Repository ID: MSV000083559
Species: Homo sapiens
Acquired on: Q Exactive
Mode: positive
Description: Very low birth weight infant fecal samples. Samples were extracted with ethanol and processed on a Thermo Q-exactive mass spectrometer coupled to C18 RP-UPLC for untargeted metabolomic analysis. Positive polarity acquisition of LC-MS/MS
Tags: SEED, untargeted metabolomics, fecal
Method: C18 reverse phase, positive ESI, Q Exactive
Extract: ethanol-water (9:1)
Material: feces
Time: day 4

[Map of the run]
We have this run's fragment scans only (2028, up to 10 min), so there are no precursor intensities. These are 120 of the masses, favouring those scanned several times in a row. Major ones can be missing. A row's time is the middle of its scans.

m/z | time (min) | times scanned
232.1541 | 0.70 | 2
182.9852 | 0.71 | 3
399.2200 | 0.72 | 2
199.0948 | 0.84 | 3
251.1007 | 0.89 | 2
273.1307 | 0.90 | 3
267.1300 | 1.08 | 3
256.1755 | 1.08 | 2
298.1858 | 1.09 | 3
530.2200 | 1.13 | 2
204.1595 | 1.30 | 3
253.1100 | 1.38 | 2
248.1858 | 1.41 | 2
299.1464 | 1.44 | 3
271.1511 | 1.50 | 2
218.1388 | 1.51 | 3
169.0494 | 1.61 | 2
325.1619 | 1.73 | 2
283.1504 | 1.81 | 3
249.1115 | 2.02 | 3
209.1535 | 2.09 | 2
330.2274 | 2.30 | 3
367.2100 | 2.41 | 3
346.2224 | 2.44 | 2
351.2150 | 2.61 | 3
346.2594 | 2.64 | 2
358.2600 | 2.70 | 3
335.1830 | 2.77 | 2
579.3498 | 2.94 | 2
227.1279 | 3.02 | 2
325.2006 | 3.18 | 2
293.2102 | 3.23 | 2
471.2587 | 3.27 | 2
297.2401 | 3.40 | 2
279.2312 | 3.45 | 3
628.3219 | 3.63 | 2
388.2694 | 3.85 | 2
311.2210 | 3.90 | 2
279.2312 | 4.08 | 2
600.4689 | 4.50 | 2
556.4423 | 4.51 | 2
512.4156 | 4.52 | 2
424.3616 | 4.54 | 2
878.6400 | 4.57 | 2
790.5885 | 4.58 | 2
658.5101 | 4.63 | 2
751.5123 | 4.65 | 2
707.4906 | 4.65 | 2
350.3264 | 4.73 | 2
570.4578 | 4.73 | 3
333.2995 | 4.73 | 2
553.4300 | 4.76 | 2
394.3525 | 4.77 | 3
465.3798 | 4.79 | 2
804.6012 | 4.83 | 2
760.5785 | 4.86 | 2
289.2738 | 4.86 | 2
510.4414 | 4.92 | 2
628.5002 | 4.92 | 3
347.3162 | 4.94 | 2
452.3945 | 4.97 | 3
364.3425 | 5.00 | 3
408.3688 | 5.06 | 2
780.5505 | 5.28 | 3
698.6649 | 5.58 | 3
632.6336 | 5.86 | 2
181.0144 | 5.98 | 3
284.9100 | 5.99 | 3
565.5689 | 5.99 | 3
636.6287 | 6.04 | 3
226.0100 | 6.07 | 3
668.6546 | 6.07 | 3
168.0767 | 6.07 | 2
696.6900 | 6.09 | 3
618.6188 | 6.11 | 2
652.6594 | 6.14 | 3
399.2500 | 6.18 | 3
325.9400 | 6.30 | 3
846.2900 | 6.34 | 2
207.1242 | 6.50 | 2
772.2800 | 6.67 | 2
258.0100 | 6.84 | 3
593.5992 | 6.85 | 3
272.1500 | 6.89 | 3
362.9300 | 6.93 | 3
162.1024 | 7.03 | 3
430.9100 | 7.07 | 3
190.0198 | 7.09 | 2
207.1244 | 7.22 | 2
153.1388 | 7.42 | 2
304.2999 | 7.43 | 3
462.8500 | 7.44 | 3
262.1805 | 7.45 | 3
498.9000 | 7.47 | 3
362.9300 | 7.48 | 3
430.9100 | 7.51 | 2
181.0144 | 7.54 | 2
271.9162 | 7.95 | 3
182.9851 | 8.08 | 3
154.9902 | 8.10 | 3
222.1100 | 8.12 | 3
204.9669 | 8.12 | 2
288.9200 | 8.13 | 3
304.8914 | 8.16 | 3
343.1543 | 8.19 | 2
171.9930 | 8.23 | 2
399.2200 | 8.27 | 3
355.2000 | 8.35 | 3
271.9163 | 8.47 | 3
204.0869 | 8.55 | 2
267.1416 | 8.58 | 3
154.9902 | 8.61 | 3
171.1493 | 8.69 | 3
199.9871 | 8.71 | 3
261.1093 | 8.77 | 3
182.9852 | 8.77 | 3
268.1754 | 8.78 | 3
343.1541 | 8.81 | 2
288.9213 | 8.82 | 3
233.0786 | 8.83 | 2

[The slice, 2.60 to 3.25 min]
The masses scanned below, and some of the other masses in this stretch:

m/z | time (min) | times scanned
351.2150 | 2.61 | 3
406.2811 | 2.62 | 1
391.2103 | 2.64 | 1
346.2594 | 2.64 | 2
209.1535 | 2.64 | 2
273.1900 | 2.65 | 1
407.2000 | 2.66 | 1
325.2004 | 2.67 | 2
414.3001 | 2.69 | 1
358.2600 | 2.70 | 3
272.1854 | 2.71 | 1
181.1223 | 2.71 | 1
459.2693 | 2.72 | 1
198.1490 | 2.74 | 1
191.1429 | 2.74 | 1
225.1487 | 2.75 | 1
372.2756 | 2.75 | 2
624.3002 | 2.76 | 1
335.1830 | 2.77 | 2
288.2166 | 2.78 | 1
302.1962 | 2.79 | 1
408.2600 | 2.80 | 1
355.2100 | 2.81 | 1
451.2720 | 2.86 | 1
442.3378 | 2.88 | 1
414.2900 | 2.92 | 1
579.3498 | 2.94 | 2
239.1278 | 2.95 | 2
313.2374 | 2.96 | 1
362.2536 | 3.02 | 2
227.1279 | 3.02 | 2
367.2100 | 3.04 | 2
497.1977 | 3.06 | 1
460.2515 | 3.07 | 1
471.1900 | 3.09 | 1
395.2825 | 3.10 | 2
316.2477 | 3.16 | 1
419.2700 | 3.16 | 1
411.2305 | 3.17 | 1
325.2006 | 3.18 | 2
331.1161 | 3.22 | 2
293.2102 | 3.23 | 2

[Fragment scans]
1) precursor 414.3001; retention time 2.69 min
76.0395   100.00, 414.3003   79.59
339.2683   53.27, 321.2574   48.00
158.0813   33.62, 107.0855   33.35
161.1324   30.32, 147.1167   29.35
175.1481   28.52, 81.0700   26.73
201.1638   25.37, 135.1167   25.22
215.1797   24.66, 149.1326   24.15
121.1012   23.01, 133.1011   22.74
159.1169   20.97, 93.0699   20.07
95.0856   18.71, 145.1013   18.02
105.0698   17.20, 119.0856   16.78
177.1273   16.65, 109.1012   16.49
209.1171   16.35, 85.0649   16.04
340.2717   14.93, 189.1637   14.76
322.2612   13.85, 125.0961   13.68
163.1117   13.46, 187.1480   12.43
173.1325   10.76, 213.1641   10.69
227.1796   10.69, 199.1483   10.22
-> Ion formula C26H40NO3+; adduct and structure open. Estimated probability 1.00.
Peak assignments: 414.3003 C26H40NO3+ (precursor); 339.2683 C24H35O+ (loss of C2H5NO2); 321.2574 C24H33+ (loss of C2H7NO3); 227.1796 C17H23+ (loss of C9H17NO3); 215.1797 C16H23+ (loss of C10H17NO3); 213.1641 C16H21+; 209.1171 C12H17O3+; 201.1638 C15H21+; 199.1483 C15H19+; 189.1637 C14H21+; 187.1480 C14H19+; 177.1273 C12H17O+; 175.1481 C13H19+; 173.1325 C13H17+; 163.1117 C11H15O+; 161.1324 C12H17+; 159.1169 C12H15+; 158.0813 C7H12NO3+; 149.1326 C11H17+; 147.1167 C11H15+; 145.1013 C11H13+; 135.1167 C10H15+; 133.1011 C10H13+; 125.0961 C8H13O+; 121.1012 C9H13+; 119.0856 C9H11+; 109.1012 C8H13+; 107.0855 C8H11+; 105.0698 C8H9+; 95.0856 C7H11+; 93.0699 C7H9+; 85.0649 C5H9O+; 81.0700 C6H9+; 76.0395 C2H6NO2+

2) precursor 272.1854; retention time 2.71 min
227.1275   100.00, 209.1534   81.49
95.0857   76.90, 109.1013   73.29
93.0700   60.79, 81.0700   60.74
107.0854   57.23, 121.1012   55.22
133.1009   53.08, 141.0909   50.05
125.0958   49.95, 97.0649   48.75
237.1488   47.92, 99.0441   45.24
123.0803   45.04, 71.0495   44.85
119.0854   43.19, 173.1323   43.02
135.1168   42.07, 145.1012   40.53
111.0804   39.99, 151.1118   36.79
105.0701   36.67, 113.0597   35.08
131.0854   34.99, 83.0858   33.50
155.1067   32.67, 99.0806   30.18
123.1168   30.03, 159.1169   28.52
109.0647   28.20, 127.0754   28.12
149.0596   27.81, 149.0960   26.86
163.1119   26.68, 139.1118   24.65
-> Ion formula C14H26NO4+; adduct and structure open. Estimated probability 0.99.
Peak assignments: 237.1488 C14H21O3+ (loss of H2O + NH3); 227.1275 C12H19O4+ (loss of C2H7N); 209.1534 C13H21O2+ (loss of CH5NO2); 173.1323 C13H17+; 163.1119 C11H15O+; 159.1169 C12H15+; 155.1067 C9H15O2+ (loss of C5H11NO2); 151.1118 C10H15O+ (loss of C4H11NO3); 149.0960 C10H13O+; 149.0596 C9H9O2+; 145.1012 C11H13+; 141.0909 C8H13O2+ (loss of C6H13NO2); 139.1118 C9H15O+ (loss of C5H11NO3); 135.1168 C10H15+ (loss of C4H11NO4); 133.1009 C10H13+; 131.0854 C10H11+; 127.0754 C7H11O2+ (loss of C7H15NO2); 125.0958 C8H13O+ (loss of C6H13NO3); 123.1168 C9H15+ (loss of C5H11NO4); 123.0803 C8H11O+ (loss of C6H15NO3); 121.1012 C9H13+ (loss of C5H13NO4); 119.0854 C9H11+; 113.0597 C6H9O2+ (loss of C8H17NO2); 111.0804 C7H11O+ (loss of C7H15NO3); 109.1013 C8H13+ (loss of C6H13NO4); 109.0647 C7H9O+ (loss of C7H17NO3); 107.0854 C8H11+ (loss of C6H15NO4); 105.0701 C8H9+; 99.0806 C6H11O+ (loss of C8H15NO3); 99.0441 C5H7O2+ (loss of C9H19NO2); 97.0649 C6H9O+ (loss of C8H17NO3); 95.0857 C7H11+ (loss of C7H15NO4); 93.0700 C7H9+ (loss of C7H17NO4); 83.0858 C6H11+ (loss of C8H15NO4); 81.0700 C6H9+ (loss of C8H17NO4); 71.0495 C4H7O+

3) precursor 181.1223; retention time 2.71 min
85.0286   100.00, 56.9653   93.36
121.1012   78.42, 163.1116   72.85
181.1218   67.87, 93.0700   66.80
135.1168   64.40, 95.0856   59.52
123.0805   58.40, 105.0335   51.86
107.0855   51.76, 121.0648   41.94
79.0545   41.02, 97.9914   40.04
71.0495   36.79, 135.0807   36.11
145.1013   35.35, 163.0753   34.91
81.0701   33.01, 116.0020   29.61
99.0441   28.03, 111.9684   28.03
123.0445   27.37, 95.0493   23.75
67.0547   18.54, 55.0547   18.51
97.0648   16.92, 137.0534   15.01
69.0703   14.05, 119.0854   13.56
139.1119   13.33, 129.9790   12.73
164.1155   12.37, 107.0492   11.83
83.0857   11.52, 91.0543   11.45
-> Ion formula C11H17O2+; adduct and structure open. Estimated probability 1.00.
Peak assignments: 181.1218 C11H17O2+ (precursor); 163.1116 C11H15O+ (loss of H2O); 145.1013 C11H13+ (loss of 2 H2O); 139.1119 C9H15O+ (loss of C2H2O); 135.1168 C10H15+ (loss of CH2O2); 135.0807 C9H11O+ (loss of C2H6O); 123.0805 C8H11O+ (loss of C3H6O); 123.0445 C7H7O2+ (loss of C4H10); 121.1012 C9H13+ (loss of C2H4O2); 121.0648 C8H9O+ (loss of C3H8O); 119.0854 C9H11+ (loss of C2H6O2); 107.0855 C8H11+ (loss of C3H6O2); 107.0492 C7H7O+ (loss of C4H10O); 99.0441 C5H7O2+ (loss of C6H10); 97.0648 C6H9O+ (loss of C5H8O); 95.0856 C7H11+ (loss of C4H6O2); 95.0493 C6H7O+ (loss of C5H10O); 93.0700 C7H9+ (loss of C4H8O2); 91.0543 C7H7+ (loss of C4H10O2); 85.0286 C4H5O2+ (loss of C7H12); 83.0857 C6H11+ (loss of C5H6O2); 81.0701 C6H9+ (loss of C5H8O2); 79.0545 C6H7+ (loss of C5H10O2); 71.0495 C4H7O+ (loss of C7H10O); 69.0703 C5H9+ (loss of C6H8O2); 67.0547 C5H7+ (loss of C6H10O2); 55.0547 C4H7+ (loss of C7H10O2)

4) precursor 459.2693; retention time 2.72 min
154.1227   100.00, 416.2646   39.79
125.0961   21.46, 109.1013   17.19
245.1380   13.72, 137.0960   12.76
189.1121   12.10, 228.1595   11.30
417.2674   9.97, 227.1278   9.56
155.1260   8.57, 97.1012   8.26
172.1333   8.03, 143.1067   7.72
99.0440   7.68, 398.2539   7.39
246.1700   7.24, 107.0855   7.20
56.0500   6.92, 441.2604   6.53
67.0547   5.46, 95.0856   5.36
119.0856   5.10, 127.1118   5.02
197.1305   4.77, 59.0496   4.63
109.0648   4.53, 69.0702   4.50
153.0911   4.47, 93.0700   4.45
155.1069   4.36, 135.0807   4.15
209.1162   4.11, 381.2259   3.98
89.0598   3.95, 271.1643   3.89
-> Ion C22H39N2O8+, likely [M+H]+ of C22H38N2O8; structure open. Estimated probability 0.93.
Peak assignments: 441.2604 C22H37N2O7+ (loss of H2O); 416.2646 C21H38NO7+ (loss of HNCO); 398.2539 C21H36NO6+ (loss of CH3NO2); 246.1700 C12H24NO4+; 245.1380 C12H21O5+; 228.1595 C12H22NO3+; 227.1278 C12H19O4+; 209.1162 C12H17O3+; 189.1121 C9H17O4+; 172.1333 C9H18NO2+; 155.1069 C9H15O2+; 154.1227 C9H16NO+; 153.0911 C9H13O2+; 143.1067 C8H15O2+; 137.0960 C9H13O+; 135.0807 C9H11O+; 127.1118 C8H15O+; 125.0961 C8H13O+; 119.0856 C9H11+; 109.1013 C8H13+; 109.0648 C7H9O+; 107.0855 C8H11+; 99.0440 C5H7O2+; 97.1012 C7H13+; 95.0856 C7H11+; 93.0700 C7H9+; 69.0702 C5H9+; 67.0547 C5H7+; 59.0496 C3H7O+; 56.0500 C3H6N+

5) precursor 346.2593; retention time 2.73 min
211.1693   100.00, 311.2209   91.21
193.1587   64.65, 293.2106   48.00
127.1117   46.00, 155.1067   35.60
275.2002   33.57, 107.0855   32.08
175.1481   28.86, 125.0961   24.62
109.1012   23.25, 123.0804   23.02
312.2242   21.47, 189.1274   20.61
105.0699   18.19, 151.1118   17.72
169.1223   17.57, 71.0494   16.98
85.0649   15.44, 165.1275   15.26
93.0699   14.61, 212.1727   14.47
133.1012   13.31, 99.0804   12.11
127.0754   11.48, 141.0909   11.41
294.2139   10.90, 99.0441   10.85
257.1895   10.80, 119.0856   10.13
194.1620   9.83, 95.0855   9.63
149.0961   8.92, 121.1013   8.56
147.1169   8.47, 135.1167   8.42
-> Ion C18H36NO5+, likely [M+NH4]+ of C18H32O5; structure open. Estimated probability 0.92.
Peak assignments: 311.2209 C18H31O4+ (loss of H2O + NH3); 293.2106 C18H29O3+ (loss of 2 H2O + NH3); 275.2002 C18H27O2+; 257.1895 C18H25O+; 211.1693 C13H23O2+ (loss of C5H13NO3); 189.1274 C13H17O+; 175.1481 C13H19+; 169.1223 C10H17O2+ (loss of C8H19NO3); 165.1275 C11H17O+; 155.1067 C9H15O2+ (loss of C9H21NO3); 151.1118 C10H15O+; 149.0961 C10H13O+; 147.1169 C11H15+; 141.0909 C8H13O2+; 135.1167 C10H15+; 133.1012 C10H13+; 127.1117 C8H15O+; 127.0754 C7H11O2+; 125.0961 C8H13O+; 123.0804 C8H11O+; 121.1013 C9H13+; 119.0856 C9H11+; 109.1012 C8H13+; 107.0855 C8H11+; 105.0699 C8H9+; 99.0804 C6H11O+; 99.0441 C5H7O2+; 95.0855 C7H11+; 93.0699 C7H9+; 85.0649 C5H9O+; 71.0494 C4H7O+

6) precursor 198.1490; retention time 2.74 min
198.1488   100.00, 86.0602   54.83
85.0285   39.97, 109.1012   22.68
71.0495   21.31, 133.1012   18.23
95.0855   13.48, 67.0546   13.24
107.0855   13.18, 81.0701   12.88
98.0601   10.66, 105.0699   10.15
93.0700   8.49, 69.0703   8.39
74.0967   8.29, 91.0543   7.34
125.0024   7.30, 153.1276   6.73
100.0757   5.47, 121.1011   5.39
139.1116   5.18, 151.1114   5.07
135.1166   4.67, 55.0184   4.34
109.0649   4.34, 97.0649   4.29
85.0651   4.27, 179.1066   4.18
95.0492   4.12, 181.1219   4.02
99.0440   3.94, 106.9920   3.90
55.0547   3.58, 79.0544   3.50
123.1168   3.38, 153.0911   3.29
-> Best ion formula, uncertain: C11H20NO2+. Estimated probability 0.81.
Peak assignments: 198.1488 C11H20NO2+ (precursor); 181.1219 C11H17O2+ (loss of NH3); 153.1276 C10H17O+ (loss of CH3NO); 153.0911 C9H13O2+ (loss of C2H7N); 151.1114 C10H15O+ (loss of CH5NO); 139.1116 C9H15O+ (loss of C2H5NO); 135.1166 C10H15+ (loss of CH5NO2); 133.1012 C10H13+; 123.1168 C9H15+ (loss of C2H5NO2); 121.1011 C9H13+ (loss of C2H7NO2); 109.1012 C8H13+ (loss of C3H7NO2); 109.0649 C7H9O+ (loss of C4H11NO); 107.0855 C8H11+ (loss of C3H9NO2); 105.0699 C8H9+; 100.0757 C5H10NO+ (loss of C6H10O); 99.0440 C5H7O2+ (loss of C6H13N); 98.0601 C5H8NO+ (loss of C6H12O); 97.0649 C6H9O+ (loss of C5H11NO); 95.0855 C7H11+ (loss of C4H9NO2); 95.0492 C6H7O+ (loss of C5H13NO); 93.0700 C7H9+ (loss of C4H11NO2); 91.0543 C7H7+; 86.0602 C4H8NO+ (loss of C7H12O); 85.0651 C5H9O+ (loss of C6H11NO); 85.0285 C4H5O2+ (loss of C7H15N); 81.0701 C6H9+ (loss of C5H11NO2); 79.0544 C6H7+ (loss of C5H13NO2); 74.0967 C4H12N+ (loss of C7H8O2); 71.0495 C4H7O+ (loss of C7H13NO); 69.0703 C5H9+ (loss of C6H11NO2); 67.0546 C5H7+ (loss of C6H13NO2); 55.0547 C4H7+ (loss of C7H13NO2); 55.0184 C3H3O+ (loss of C8H17NO)

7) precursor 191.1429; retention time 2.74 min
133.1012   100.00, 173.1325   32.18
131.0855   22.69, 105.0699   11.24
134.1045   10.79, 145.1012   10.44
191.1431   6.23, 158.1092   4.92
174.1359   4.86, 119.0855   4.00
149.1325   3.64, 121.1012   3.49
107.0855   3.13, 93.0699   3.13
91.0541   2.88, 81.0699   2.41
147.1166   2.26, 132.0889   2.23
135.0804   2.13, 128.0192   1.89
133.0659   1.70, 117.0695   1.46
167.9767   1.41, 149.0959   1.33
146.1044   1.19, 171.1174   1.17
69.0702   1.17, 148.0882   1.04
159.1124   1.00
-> Ion formula C13H19O+; adduct and structure open. Estimated probability 1.00.
Peak assignments: 191.1431 C13H19O+ (precursor); 173.1325 C13H17+ (loss of H2O); 145.1012 C11H13+ (loss of C2H6O); 133.1012 C10H13+ (loss of C3H6O); 131.0855 C10H11+ (loss of C3H8O); 119.0855 C9H11+ (loss of C4H8O); 105.0699 C8H9+ (loss of C5H10O)

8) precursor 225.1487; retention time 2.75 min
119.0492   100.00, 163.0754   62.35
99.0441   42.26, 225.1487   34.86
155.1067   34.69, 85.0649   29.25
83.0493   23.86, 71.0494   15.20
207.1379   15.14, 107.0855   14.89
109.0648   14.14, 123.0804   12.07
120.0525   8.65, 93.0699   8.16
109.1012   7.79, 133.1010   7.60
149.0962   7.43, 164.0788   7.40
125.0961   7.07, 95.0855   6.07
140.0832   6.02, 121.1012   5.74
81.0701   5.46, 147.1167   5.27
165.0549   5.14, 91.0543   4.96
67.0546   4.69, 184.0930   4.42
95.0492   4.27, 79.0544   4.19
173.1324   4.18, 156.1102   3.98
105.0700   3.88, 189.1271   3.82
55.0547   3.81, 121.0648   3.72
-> Ion formula C13H21O3+; adduct and structure open. Estimated probability 1.00.
Peak assignments: 225.1487 C13H21O3+ (precursor); 207.1379 C13H19O2+ (loss of H2O); 163.0754 C10H11O2+; 155.1067 C9H15O2+ (loss of C4H6O); 149.0962 C10H13O+ (loss of C3H8O2); 147.1167 C11H15+ (loss of C2H6O3); 133.1010 C10H13+ (loss of C3H8O3); 125.0961 C8H13O+ (loss of C5H8O2); 123.0804 C8H11O+ (loss of C5H10O2); 121.1012 C9H13+ (loss of C4H8O3); 119.0492 C8H7O+; 109.1012 C8H13+ (loss of C5H8O3); 109.0648 C7H9O+ (loss of C6H12O2); 107.0855 C8H11+ (loss of C5H10O3); 99.0441 C5H7O2+ (loss of C8H14O); 95.0855 C7H11+ (loss of C6H10O3); 95.0492 C6H7O+ (loss of C7H14O2); 93.0699 C7H9+ (loss of C6H12O3); 91.0543 C7H7+ (loss of C6H14O3); 85.0649 C5H9O+ (loss of C8H12O2); 83.0493 C5H7O+ (loss of C8H14O2); 81.0701 C6H9+ (loss of C7H12O3); 79.0544 C6H7+ (loss of C7H14O3); 71.0494 C4H7O+ (loss of C9H14O2); 67.0546 C5H7+ (loss of C8H14O3)

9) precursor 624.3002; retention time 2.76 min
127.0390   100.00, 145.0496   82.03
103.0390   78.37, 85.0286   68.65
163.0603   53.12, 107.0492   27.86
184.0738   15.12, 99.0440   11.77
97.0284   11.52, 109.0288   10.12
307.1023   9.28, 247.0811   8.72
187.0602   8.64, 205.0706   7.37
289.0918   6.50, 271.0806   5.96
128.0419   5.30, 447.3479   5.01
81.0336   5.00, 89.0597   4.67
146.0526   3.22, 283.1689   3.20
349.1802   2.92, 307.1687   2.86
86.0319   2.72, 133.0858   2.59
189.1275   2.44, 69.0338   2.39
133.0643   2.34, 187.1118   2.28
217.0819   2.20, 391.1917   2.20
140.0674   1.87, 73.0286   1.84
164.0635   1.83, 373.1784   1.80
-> Ion C31H46NO12+, likely [M+NH4]+ of C31H42O12; structure open. Estimated probability 0.97.
Possible structures for C31H42O12 [M+NH4]+ (probability): CC(O)(CC(=O)O)CC(=O)OCC1OC(OC(CCCCc2ccc(O)cc2)CCc2ccc(O)cc2)C(O)C(O)C1O (in silico), p=0.15; not listed, p=0.85
Peak assignments: 307.1023 C12H19O9+; 289.0918 C12H17O8+; 271.0806 C12H15O7+; 247.0811 C10H15O7+; 205.0706 C8H13O6+; 187.0602 C8H11O5+; 163.0603 C6H11O5+; 145.0496 C6H9O4+; 127.0390 C6H7O3+; 109.0288 C6H5O2+; 107.0492 C7H7O+; 103.0390 C4H7O3+; 99.0440 C5H7O2+; 97.0284 C5H5O2+; 89.0597 C4H9O2+; 85.0286 C4H5O2+; 81.0336 C5H5O+

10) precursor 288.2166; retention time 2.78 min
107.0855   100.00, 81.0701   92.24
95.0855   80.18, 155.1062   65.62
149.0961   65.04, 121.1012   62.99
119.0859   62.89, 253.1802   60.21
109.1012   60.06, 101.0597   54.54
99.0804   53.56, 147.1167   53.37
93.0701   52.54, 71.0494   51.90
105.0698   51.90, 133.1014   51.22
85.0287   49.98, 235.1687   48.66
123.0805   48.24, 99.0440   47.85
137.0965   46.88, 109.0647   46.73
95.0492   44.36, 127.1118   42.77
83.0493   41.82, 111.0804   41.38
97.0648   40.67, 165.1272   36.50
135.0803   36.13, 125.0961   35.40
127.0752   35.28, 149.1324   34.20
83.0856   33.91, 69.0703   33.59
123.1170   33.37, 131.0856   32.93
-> Ion C15H30NO4+, likely [M+NH4]+ of C15H26O4; structure open. Estimated probability 0.99.
Peak assignments: 253.1802 C15H25O3+ (loss of H2O + NH3); 235.1687 C15H23O2+ (loss of 2 H2O + NH3); 155.1062 C9H15O2+ (loss of C6H15NO2); 149.1324 C11H17+; 149.0961 C10H13O+; 147.1167 C11H15+; 137.0965 C9H13O+; 135.0803 C9H11O+; 133.1014 C10H13+; 131.0856 C10H11+; 127.1118 C8H15O+ (loss of C7H15NO3); 127.0752 C7H11O2+ (loss of C8H19NO2); 125.0961 C8H13O+ (loss of C7H17NO3); 123.1170 C9H15+ (loss of C6H15NO4); 123.0805 C8H11O+; 121.1012 C9H13+; 119.0859 C9H11+; 111.0804 C7H11O+ (loss of C8H19NO3); 109.1012 C8H13+ (loss of C7H17NO4); 109.0647 C7H9O+; 107.0855 C8H11+; 105.0698 C8H9+; 101.0597 C5H9O2+ (loss of C10H21NO2); 99.0804 C6H11O+ (loss of C9H19NO3); 99.0440 C5H7O2+ (loss of C10H23NO2); 97.0648 C6H9O+ (loss of C9H21NO3); 95.0855 C7H11+ (loss of C8H19NO4); 95.0492 C6H7O+; 93.0701 C7H9+; 85.0287 C4H5O2+; 83.0856 C6H11+; 83.0493 C5H7O+; 81.0701 C6H9+; 71.0494 C4H7O+; 69.0703 C5H9+

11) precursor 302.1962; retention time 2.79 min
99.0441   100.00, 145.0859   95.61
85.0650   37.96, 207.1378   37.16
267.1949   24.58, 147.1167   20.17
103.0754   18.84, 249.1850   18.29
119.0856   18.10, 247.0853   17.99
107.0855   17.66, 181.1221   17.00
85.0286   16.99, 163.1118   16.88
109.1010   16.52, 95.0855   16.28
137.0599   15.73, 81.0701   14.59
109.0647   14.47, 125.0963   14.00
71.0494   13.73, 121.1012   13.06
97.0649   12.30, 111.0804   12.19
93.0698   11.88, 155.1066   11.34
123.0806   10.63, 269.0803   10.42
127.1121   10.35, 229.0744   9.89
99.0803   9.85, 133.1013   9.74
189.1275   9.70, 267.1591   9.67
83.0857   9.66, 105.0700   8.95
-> Ion C15H28NO5+, likely [M+NH4]+ of C15H24O5; structure open. Estimated probability 0.94.
Peak assignments: 267.1591 C15H23O4+ (loss of H2O + NH3); 207.1378 C13H19O2+; 189.1275 C13H17O+; 181.1221 C11H17O2+ (loss of C4H11NO3); 163.1118 C11H15O+; 155.1066 C9H15O2+ (loss of C6H13NO3); 147.1167 C11H15+; 145.0859 C7H13O3+ (loss of C8H15NO2); 137.0599 C8H9O2+; 133.1013 C10H13+; 127.1121 C8H15O+ (loss of C7H13NO4); 125.0963 C8H13O+ (loss of C7H15NO4); 123.0806 C8H11O+ (loss of C7H17NO4); 121.1012 C9H13+ (loss of C6H15NO5); 119.0856 C9H11+; 111.0804 C7H11O+ (loss of C8H17NO4); 109.1010 C8H13+ (loss of C7H15NO5); 109.0647 C7H9O+ (loss of C8H19NO4); 107.0855 C8H11+ (loss of C7H17NO5); 105.0700 C8H9+; 103.0754 C5H11O2+ (loss of C10H17NO3); 99.0803 C6H11O+; 99.0441 C5H7O2+; 97.0649 C6H9O+; 95.0855 C7H11+; 93.0698 C7H9+; 85.0650 C5H9O+; 85.0286 C4H5O2+; 83.0857 C6H11+; 81.0701 C6H9+; 71.0494 C4H7O+

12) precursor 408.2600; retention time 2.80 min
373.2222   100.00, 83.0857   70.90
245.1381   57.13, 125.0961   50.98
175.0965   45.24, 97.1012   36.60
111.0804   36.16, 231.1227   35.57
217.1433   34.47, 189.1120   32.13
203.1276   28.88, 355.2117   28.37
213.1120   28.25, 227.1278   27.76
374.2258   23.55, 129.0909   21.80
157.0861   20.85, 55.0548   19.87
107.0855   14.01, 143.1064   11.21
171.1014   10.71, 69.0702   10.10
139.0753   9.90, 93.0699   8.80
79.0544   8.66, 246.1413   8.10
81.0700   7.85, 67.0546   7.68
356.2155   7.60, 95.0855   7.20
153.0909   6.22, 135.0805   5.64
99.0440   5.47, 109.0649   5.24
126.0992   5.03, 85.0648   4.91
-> Ion C19H38NO8+, likely [M+NH4]+ of C19H34O8; structure open. Estimated probability 0.99.
Peak assignments: 373.2222 C19H33O7+ (loss of H2O + NH3); 355.2117 C19H31O6+ (loss of 2 H2O + NH3); 245.1381 C12H21O5+ (loss of C7H17NO3); 231.1227 C11H19O5+ (loss of C8H19NO3); 217.1433 C11H21O4+ (loss of C8H17NO4); 213.1120 C11H17O4+; 203.1276 C10H19O4+; 189.1120 C9H17O4+; 175.0965 C8H15O4+; 171.1014 C9H15O3+; 157.0861 C8H13O3+; 153.0909 C9H13O2+; 143.1064 C8H15O2+; 139.0753 C8H11O2+; 135.0805 C9H11O+; 129.0909 C7H13O2+; 125.0961 C8H13O+; 111.0804 C7H11O+; 109.0649 C7H9O+; 107.0855 C8H11+; 99.0440 C5H7O2+; 97.1012 C7H13+; 95.0855 C7H11+; 93.0699 C7H9+; 85.0648 C5H9O+; 83.0857 C6H11+; 81.0700 C6H9+; 79.0544 C6H7+; 69.0702 C5H9+; 67.0546 C5H7+; 55.0548 C4H7+

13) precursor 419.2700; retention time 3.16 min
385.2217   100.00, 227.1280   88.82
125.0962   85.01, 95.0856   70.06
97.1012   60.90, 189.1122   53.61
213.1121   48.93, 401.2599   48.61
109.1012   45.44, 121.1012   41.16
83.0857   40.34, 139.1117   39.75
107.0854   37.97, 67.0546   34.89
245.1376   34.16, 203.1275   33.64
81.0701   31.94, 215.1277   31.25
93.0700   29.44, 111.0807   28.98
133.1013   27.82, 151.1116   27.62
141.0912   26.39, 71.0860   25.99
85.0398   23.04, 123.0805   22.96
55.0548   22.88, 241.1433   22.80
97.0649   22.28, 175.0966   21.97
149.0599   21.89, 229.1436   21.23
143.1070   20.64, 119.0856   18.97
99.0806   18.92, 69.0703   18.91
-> Precursor loses H2O to 401.2599. By mass alone: 143.1070 C8H15O2+, 141.0912 C8H13O2+, 133.1013 C10H13+, 125.0962 C8H13O+, 121.1012 C9H13+, 119.0856 C9H11+, 111.0807 C7H11O+, 109.1012 C8H13+, 107.0854 C8H11+, 99.0806 C6H11O+, 97.1012 C7H13+, 97.0649 C6H9O+, 95.0856 C7H11+, 93.0700 C7H9+, 85.0398 C3H5N2O+, 83.0857 C6H11+, 81.0701 C6H9+, 71.0860 C5H11+, 69.0703 C5H9+, 67.0546 C5H7+, 55.0548 C4H7+.

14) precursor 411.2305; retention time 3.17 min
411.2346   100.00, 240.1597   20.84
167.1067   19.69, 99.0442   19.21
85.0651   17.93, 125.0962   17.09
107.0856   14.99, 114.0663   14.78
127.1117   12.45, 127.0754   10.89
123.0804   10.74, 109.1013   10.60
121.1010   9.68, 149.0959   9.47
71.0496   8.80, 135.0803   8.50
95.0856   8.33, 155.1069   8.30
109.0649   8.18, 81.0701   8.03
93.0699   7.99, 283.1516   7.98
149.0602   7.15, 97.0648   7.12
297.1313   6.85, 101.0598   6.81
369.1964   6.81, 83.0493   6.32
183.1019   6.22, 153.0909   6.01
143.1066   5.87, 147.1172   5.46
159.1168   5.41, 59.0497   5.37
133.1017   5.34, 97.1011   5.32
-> By mass alone: 159.1168 C12H15+, 155.1069 C9H15O2+, 147.1172 C11H15+, 133.1017 C10H13+, 121.1010 C9H13+, 109.1013 C8H13+, 109.0649 C7H9O+, 107.0856 C8H11+, 101.0598 C5H9O2+, 99.0442 C5H7O2+, 97.1011 C7H13+, 95.0856 C7H11+, 93.0699 C7H9+, 85.0651 C5H9O+, 83.0493 C5H7O+, 81.0701 C6H9+, 71.0496 C4H7O+, 59.0497 C3H7O+. Formula candidates: C21H35N2O4S+, score 0.23.

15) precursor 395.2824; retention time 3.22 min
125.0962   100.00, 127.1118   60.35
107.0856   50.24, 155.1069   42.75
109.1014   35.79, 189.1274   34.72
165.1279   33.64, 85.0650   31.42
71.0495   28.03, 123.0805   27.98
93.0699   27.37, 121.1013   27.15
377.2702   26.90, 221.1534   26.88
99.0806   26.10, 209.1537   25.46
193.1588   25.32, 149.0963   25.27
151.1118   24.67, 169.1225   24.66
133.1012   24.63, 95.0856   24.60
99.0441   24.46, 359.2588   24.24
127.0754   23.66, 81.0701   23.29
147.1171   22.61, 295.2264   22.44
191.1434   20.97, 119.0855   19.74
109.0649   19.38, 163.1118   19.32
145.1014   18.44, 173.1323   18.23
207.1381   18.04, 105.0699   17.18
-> By mass alone: 173.1323 C13H17+, 169.1225 C10H17O2+, 165.1279 C11H17O+, 155.1069 C9H15O2+, 149.0963 C10H13O+, 147.1171 C11H15+, 145.1014 C11H13+, 133.1012 C10H13+, 121.1013 C9H13+, 119.0855 C9H11+, 109.1014 C8H13+, 107.0856 C8H11+, 105.0699 C8H9+, 99.0806 C6H11O+, 95.0856 C7H11+, 93.0699 C7H9+, 85.0650 C5H9O+, 81.0701 C6H9+, 71.0495 C4H7O+. Formula candidates: C22H40N2O2P+, score 0.23.

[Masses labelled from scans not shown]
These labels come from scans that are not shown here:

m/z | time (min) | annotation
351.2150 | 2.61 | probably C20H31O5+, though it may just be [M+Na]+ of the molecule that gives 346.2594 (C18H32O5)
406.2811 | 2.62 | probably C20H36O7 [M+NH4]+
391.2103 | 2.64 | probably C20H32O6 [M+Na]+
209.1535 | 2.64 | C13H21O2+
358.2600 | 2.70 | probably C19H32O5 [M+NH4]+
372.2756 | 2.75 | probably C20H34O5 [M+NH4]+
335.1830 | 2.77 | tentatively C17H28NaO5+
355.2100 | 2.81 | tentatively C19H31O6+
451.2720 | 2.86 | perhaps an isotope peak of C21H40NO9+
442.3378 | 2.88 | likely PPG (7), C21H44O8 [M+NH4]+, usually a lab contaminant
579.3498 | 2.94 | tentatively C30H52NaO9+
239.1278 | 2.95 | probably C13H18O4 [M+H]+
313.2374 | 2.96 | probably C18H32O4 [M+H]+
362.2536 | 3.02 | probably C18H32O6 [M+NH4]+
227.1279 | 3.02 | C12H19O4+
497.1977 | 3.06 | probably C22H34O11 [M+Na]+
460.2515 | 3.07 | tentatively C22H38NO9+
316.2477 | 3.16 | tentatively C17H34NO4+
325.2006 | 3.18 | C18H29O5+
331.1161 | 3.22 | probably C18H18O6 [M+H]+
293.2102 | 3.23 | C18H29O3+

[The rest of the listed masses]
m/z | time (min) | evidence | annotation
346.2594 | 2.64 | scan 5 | probably C18H32O5 [M+NH4]+
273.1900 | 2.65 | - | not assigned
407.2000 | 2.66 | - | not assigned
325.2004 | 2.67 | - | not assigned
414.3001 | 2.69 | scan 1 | C26H40NO3+
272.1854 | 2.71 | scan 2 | C14H26NO4+
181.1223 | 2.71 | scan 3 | C11H17O2+
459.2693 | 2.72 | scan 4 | probably C22H38N2O8 [M+H]+
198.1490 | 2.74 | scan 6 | tentatively C11H20NO2+
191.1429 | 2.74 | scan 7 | C13H19O+
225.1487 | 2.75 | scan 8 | C13H21O3+
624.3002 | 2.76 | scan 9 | probably C31H42O12 [M+NH4]+
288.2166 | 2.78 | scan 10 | probably C15H26O4 [M+NH4]+
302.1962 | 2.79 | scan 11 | probably C15H24O5 [M+NH4]+
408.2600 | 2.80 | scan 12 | probably C19H34O8 [M+NH4]+
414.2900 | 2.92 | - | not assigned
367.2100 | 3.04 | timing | probably [M+Na]+ of the molecule that gives 362.2536 (C18H32O6)
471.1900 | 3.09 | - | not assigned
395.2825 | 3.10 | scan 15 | not assigned
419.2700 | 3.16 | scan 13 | not assigned
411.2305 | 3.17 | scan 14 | not assigned

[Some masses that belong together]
- At 3.02 min, 2 masses probably come from one molecule, C18H32O6: 362.2536 [M+NH4]+ and 367.2100 [M+Na]+.